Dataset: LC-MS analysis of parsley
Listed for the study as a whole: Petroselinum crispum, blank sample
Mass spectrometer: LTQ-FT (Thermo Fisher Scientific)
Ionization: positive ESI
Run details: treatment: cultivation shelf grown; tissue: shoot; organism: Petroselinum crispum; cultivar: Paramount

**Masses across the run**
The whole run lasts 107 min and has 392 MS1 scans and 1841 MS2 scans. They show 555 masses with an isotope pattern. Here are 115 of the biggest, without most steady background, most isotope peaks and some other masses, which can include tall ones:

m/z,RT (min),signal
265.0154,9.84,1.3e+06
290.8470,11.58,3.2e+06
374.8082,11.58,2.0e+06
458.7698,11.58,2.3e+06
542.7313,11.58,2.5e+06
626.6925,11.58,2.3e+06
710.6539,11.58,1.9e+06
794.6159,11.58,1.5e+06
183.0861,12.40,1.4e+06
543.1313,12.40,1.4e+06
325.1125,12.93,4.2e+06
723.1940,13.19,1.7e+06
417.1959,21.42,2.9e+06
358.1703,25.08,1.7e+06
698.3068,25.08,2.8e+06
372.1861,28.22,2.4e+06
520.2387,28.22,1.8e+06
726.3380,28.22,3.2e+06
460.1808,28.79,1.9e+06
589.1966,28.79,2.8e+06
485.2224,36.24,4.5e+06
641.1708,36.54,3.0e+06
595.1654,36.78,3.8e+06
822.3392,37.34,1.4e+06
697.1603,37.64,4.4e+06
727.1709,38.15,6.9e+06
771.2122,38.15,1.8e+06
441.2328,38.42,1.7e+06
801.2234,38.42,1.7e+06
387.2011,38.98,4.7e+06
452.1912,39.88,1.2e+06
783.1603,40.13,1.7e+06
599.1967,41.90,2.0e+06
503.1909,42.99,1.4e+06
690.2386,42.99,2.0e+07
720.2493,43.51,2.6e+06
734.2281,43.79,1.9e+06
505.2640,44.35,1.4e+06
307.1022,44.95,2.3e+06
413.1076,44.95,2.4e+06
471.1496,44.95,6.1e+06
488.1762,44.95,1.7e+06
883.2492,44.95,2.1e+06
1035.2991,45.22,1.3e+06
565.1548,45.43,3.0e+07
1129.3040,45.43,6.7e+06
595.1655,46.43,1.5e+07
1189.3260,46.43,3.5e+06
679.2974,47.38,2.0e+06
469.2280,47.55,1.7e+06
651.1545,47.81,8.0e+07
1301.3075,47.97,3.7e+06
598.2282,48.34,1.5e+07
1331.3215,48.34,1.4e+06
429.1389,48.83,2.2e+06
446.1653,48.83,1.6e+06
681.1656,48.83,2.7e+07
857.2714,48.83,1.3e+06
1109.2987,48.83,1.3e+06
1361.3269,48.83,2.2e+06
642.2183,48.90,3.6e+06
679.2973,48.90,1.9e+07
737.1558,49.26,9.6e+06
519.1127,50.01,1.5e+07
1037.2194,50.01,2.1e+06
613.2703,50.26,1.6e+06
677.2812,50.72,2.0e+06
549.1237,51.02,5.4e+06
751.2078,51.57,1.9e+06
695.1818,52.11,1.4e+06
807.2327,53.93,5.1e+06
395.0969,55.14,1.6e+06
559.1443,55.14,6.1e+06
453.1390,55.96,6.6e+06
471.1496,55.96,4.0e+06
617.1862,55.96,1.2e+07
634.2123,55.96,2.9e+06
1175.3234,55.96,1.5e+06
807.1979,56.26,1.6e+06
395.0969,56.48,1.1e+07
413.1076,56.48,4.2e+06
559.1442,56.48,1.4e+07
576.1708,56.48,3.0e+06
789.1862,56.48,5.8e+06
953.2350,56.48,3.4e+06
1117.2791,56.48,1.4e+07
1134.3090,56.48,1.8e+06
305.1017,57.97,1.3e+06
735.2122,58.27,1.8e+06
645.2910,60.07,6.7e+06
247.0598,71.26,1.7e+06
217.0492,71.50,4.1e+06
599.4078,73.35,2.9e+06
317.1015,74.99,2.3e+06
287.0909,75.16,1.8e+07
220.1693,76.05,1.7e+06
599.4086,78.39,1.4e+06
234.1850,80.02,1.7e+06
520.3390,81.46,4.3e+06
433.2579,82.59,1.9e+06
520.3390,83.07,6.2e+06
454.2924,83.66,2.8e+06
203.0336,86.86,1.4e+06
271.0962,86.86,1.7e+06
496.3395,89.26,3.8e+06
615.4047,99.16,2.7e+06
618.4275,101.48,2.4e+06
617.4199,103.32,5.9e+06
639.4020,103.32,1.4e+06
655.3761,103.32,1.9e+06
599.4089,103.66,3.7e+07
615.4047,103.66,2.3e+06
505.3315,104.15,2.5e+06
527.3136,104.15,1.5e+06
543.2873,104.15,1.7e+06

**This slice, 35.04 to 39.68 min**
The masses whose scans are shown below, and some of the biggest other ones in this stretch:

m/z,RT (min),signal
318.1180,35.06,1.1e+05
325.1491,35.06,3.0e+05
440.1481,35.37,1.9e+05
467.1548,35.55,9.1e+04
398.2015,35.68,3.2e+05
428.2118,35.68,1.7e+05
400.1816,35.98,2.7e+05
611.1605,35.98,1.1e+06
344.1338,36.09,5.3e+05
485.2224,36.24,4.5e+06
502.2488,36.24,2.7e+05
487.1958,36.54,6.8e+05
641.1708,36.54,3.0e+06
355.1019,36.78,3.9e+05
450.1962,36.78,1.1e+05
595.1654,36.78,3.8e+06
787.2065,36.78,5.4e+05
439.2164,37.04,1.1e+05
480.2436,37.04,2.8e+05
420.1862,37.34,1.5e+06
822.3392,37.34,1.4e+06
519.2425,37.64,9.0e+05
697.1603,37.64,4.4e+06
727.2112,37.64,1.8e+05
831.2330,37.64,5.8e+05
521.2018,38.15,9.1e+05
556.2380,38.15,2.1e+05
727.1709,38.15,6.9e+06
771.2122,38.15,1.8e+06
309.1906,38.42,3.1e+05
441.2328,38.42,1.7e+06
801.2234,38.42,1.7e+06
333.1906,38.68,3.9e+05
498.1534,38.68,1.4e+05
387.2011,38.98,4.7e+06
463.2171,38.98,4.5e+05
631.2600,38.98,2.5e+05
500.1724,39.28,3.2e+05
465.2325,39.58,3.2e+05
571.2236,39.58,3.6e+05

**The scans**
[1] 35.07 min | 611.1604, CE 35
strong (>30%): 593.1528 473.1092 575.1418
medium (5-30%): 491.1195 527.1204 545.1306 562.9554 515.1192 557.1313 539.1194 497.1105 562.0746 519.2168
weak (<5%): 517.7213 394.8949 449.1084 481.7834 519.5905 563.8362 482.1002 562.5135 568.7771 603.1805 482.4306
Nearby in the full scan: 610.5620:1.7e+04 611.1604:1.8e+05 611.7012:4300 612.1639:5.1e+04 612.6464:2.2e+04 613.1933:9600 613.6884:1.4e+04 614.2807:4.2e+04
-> Composition C27H31O16+; not identified further. Estimated probability 0.99.
Peak formulas, by exact mass: 473.1092 C23H21O11+ | 491.1195 C23H23O12+ | 515.1192 C25H23O12+ | 527.1204 C26H23O12+ | 539.1194 C27H23O12+ | 545.1306 C26H25O13+ | 557.1313 C27H25O13+ | 575.1418 C27H27O14+ | 593.1528 C27H29O15+

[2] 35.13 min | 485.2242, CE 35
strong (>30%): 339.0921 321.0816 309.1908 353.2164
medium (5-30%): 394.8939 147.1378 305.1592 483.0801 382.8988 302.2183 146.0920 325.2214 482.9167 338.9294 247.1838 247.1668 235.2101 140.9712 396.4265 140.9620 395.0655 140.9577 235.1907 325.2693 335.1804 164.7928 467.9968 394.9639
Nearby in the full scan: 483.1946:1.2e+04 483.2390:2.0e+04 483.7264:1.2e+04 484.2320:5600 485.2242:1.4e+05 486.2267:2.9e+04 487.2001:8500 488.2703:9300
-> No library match. Ranked ion formulas (unconfirmed): C21H33N4O9+ 0.12.

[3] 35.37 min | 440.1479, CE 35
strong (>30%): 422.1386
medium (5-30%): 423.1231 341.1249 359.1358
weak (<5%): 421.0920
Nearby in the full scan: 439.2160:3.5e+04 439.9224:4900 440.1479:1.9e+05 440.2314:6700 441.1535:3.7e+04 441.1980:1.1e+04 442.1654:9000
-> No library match. Ranked ion formulas (unconfirmed): C19H26N3O7S+ 0.74; C15H32NNaO8PS+ 0.17. The first would be C19H25N3O7S as [M+H]+. If C19H26N3O7S+: peaks explained: 423.1231 C19H23N2O7S+, 422.1386 C19H24N3O6S+. Precursor loses H2O to 422.1386.

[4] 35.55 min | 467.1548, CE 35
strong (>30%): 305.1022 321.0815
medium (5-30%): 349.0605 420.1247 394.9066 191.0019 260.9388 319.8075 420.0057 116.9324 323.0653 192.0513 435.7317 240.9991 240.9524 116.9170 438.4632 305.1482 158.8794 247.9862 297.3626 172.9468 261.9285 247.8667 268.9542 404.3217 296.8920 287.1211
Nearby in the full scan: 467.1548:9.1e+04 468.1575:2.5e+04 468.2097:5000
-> Ion formula probably C22H27O11+. Some main peaks are unassigned, so the spectrum may be mixed.

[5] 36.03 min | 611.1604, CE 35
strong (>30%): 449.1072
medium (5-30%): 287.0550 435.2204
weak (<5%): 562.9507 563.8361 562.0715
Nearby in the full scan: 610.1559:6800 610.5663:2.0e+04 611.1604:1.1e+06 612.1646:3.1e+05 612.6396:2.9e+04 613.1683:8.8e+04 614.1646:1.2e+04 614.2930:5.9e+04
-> Composition C27H31O16+; not identified further. A better scan would help confirm this. Estimated probability 0.98.
Peak formulas, by exact mass: 287.0550 C15H11O6+ | 449.1072 C21H21O11+

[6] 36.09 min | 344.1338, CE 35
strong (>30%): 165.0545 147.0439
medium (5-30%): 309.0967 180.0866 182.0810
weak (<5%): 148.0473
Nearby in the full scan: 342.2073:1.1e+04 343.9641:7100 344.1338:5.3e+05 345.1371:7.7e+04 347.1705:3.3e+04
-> Composition C15H22NO8+; not identified further. Estimated probability 1.00.
Peak formulas, by exact mass: 147.0439 C9H7O2+ | 165.0545 C9H9O3+ | 180.0866 C6H14NO5+ | 182.0810 C9H12NO3+ | 309.0967 C15H17O7+

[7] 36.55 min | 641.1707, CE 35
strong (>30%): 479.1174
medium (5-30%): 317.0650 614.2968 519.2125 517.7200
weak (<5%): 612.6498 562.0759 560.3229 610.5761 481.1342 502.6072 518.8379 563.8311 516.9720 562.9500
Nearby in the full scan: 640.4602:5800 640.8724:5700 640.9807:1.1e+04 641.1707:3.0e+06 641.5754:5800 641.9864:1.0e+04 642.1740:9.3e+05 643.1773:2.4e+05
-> [M+H]+ of C28H32O17: Isorhamnetin-3,7-di-O-glucoside, COc1cc(-c2oc3cc(OC4OC(CO)C(O)C(O)C4O)cc(O)c3c(=O)c2OC2OC(CO)C(O)C(O)C2O)ccc1O, or an isomer much like it. A better scan would help confirm this. Estimated probability 0.93.
Peak formulas, by exact mass: 317.0650 C16H13O7+ | 479.1174 C22H23O12+

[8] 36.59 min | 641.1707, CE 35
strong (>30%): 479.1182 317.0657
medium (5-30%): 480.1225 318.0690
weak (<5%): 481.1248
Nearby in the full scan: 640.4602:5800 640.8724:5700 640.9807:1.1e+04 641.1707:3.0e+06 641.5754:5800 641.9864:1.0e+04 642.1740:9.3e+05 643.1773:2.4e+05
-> C28H32O17, seen as [M+H]+. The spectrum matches Isorhamnetin-3,7-di-O-glucoside, COc1cc(-c2oc3cc(OC4OC(CO)C(O)C(O)C4O)cc(O)c3c(=O)c2OC2OC(CO)C(O)C(O)C2O)ccc1O (MSI level 2). A positional isomer or stereoisomer could give the same spectrum.
Peak formulas, by exact mass: 317.0657 C16H13O7+ | 479.1182 C22H23O12+

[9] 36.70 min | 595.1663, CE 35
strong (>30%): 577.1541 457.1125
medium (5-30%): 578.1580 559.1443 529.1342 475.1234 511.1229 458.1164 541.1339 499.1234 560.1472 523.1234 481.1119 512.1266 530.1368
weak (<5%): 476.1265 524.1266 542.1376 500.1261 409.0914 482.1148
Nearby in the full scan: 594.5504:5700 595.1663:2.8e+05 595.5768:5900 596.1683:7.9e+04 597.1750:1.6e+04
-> Composition C27H31O15+; not identified further. Estimated probability 1.00.
Peak formulas, by exact mass: 457.1125 C23H21O10+ | 475.1234 C23H23O11+ | 481.1119 C25H21O10+ | 499.1234 C25H23O11+ | 511.1229 C26H23O11+ | 523.1234 C27H23O11+ | 529.1342 C26H25O12+ | 541.1339 C27H25O12+ | 559.1443 C27H27O13+ | 577.1541 C27H29O14+

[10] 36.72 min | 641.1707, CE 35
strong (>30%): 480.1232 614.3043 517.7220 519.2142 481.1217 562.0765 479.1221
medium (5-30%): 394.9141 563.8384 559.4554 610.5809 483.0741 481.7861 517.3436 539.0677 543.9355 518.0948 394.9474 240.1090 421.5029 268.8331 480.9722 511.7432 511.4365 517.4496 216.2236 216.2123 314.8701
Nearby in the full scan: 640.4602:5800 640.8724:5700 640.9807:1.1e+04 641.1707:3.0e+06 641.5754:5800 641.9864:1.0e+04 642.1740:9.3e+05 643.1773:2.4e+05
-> Composition C28H33O17+; not identified further. A better scan would help confirm this. Some main peaks are unassigned, so the spectrum may be mixed.

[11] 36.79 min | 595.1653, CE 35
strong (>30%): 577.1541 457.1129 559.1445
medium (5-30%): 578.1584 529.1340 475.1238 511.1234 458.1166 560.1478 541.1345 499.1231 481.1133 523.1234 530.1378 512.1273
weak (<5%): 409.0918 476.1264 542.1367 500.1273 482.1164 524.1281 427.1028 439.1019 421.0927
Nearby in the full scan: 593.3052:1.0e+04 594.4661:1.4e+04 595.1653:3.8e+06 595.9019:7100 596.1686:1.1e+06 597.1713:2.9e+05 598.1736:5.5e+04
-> Composition C27H31O15+; not identified further. Estimated probability 1.00.
Peak formulas, by exact mass: 457.1129 C23H21O10+ | 475.1238 C23H23O11+ | 481.1133 C25H21O10+ | 499.1231 C25H23O11+ | 511.1234 C26H23O11+ | 523.1234 C27H23O11+ | 529.1340 C26H25O12+ | 541.1345 C27H25O12+ | 559.1445 C27H27O13+ | 577.1541 C27H29O14+

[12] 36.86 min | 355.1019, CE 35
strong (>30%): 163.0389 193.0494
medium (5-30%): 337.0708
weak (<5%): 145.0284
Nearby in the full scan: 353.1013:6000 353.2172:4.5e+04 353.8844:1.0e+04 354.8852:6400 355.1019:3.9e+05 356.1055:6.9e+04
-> Composition C16H19O9+; not identified further. Estimated probability 1.00.
Peak formulas, by exact mass: 145.0284 C9H5O2+ | 163.0389 C9H7O3+ | 193.0494 C10H9O4+

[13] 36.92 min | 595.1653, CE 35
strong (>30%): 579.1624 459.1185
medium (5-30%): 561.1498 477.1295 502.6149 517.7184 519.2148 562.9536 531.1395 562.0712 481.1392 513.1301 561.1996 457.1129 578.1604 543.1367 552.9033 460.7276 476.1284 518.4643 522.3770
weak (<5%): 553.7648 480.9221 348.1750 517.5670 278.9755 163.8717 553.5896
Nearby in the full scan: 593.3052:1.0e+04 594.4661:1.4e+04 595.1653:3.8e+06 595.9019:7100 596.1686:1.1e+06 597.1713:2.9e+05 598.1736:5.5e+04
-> Composition C27H31O15+; not identified further. A better scan would help confirm this. Some main peaks are unassigned, so the spectrum may be mixed.

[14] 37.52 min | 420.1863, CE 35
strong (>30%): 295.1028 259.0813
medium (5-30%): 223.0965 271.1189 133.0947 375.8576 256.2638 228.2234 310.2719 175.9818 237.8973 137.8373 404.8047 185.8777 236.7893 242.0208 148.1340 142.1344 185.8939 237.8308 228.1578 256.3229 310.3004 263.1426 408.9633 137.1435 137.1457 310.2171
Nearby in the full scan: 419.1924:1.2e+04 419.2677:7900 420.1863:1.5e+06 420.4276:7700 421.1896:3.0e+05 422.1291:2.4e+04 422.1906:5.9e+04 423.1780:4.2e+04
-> Ion formula probably C18H30NO10+. Estimated probability 0.60.
Peak formulas, by exact mass: 148.1340 C7H18NO2+ | 175.9818 C4H2NO7+ | 223.0965 C12H15O4+ | 259.0813 C11H15O7+ | 271.1189 C13H19O6+ | 295.1028 C11H19O9+

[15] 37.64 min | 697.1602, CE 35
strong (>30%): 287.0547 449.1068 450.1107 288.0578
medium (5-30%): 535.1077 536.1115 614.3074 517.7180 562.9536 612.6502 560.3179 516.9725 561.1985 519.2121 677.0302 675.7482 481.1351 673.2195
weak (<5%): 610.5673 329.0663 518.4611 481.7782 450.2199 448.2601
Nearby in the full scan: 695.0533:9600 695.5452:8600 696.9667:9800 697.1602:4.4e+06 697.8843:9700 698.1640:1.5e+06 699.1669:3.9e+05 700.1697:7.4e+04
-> Likely formula C30H32O19 ([M+H]+, ion C30H33O19+). Estimated probability 0.98.
Peak formulas, by exact mass: 287.0547 C15H11O6+ | 329.0663 C17H13O7+ | 449.1068 C21H21O11+ | 481.1351 C22H25O12+ | 516.9725 C17H9O19+ | 535.1077 C24H23O14+

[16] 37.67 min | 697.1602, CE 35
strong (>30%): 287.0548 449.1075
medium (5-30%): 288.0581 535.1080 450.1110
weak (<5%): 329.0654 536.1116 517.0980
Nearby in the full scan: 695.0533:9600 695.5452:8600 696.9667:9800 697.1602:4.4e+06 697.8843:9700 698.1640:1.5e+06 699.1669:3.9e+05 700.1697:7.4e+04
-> Likely formula C30H32O19 ([M+H]+, ion C30H33O19+). Estimated probability 0.84. Likely class: Flavonoids.
Peak formulas, by exact mass: 287.0548 C15H11O6+ | 329.0654 C17H13O7+ | 449.1075 C21H21O11+ | 517.0980 C24H21O13+ | 535.1080 C24H23O14+

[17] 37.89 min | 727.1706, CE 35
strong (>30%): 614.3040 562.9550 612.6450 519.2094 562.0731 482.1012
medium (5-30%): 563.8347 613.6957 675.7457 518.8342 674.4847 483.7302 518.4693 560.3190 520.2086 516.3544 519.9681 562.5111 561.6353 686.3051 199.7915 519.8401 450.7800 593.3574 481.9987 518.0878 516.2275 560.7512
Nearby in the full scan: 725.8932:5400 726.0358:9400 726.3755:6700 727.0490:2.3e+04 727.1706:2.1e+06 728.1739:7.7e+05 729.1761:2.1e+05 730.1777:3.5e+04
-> Composition C31H35O20+; not identified further. A better scan would help confirm this. Some main peaks are unassigned, so the spectrum may be mixed.

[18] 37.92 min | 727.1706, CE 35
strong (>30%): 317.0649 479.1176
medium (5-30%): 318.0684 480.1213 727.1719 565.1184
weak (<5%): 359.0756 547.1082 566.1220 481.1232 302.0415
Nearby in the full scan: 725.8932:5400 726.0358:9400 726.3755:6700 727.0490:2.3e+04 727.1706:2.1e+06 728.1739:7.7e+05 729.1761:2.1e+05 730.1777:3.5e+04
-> Likely formula C31H34O20 ([M+H]+, ion C31H35O20+). Estimated probability 0.96.
Chance of each structure: COc1cc(-c2oc3cc(OC4OC(CO)C(O)C(O)C4O)cc(O)c3c(=O)c2OC2OC(COC(=O)CC(=O)O)C(O)C(O)C2O)ccc1O as [M+H]+ (in silico) 0.09 | COc1cc(-c2[o+]c3cc(O)cc(OC4OC(COC(=O)CC(=O)O)C(O)C(O)C4O)c3cc2OC2OC(CO)C(O)C(O)C2O)cc(O)c1O as [M]+ 0.04 | not listed 0.87
Peak formulas, by exact mass: 317.0649 C16H13O7+ | 359.0756 C18H15O8+ | 479.1176 C22H23O12+ | 547.1082 C25H23O14+ | 565.1184 C25H25O15+ | 727.1719 C31H35O20+ precursor

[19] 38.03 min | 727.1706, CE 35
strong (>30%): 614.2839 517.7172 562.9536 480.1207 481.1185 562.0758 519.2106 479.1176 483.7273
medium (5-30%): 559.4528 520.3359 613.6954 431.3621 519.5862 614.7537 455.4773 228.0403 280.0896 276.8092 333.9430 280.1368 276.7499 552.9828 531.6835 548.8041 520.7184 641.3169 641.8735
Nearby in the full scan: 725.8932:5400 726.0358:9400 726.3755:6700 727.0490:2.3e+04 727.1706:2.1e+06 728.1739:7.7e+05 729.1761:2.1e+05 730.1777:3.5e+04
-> Composition C31H35O20+; not identified further. A better scan would help confirm this. Some main peaks are unassigned, so the spectrum may be mixed.

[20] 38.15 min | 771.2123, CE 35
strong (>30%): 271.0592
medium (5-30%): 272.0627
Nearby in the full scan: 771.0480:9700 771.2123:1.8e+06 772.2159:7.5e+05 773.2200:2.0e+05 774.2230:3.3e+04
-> Ion formula probably C37H39O18+. Estimated probability 0.87.
Peak formulas, by exact mass: 271.0592 C15H11O5+

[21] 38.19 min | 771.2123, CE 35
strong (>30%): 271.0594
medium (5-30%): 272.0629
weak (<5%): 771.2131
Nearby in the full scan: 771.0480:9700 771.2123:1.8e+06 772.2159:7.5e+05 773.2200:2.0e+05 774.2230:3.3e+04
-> Composition C37H39O18+; not identified further. Estimated probability 0.99.
Peak formulas, by exact mass: 271.0594 C15H11O5+ | 771.2131 C37H39O18+ precursor

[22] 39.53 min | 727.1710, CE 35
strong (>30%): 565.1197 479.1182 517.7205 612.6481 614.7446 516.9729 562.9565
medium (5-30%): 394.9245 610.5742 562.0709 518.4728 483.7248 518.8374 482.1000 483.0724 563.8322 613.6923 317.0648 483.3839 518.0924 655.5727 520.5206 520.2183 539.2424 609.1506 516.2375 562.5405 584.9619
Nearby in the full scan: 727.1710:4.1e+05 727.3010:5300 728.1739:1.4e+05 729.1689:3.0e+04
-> Ion formula probably C31H35O20+. Some main peaks are unassigned, so the spectrum may be mixed.

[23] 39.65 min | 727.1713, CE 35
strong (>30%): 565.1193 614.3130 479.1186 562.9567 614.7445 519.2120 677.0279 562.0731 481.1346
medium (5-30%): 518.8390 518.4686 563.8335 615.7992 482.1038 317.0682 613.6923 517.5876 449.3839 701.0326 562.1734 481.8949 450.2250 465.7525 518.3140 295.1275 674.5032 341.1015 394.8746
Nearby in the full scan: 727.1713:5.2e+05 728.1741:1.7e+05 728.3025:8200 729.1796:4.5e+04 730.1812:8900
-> Ion formula probably C31H35O20+. Some main peaks are unassigned, so the spectrum may be mixed.

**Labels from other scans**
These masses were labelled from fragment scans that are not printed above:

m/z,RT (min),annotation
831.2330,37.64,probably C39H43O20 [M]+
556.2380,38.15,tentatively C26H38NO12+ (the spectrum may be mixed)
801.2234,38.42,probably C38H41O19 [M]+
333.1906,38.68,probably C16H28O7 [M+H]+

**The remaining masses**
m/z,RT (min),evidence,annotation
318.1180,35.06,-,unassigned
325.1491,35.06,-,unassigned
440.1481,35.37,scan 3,unassigned
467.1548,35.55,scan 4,tentatively C22H27O11+ (the spectrum may be mixed)
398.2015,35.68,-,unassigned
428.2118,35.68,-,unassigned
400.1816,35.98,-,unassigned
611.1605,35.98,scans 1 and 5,C27H31O16+
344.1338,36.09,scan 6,C15H22NO8+
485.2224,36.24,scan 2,unassigned
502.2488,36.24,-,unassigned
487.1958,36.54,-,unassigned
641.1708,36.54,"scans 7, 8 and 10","likely Isorhamnetin-3,7-di-O-glucoside or an isomer, C28H32O17 [M+H]+"
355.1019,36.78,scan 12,C16H19O9+
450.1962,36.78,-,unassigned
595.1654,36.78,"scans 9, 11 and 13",C27H31O15+
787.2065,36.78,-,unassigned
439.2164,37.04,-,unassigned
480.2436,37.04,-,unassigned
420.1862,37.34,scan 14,tentatively C18H30NO10+
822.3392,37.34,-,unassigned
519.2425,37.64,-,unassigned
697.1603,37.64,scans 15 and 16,probably C30H32O19 [M+H]+
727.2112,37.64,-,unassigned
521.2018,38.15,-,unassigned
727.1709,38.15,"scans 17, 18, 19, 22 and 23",probably C31H34O20 [M+H]+
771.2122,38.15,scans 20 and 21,tentatively C37H39O18+
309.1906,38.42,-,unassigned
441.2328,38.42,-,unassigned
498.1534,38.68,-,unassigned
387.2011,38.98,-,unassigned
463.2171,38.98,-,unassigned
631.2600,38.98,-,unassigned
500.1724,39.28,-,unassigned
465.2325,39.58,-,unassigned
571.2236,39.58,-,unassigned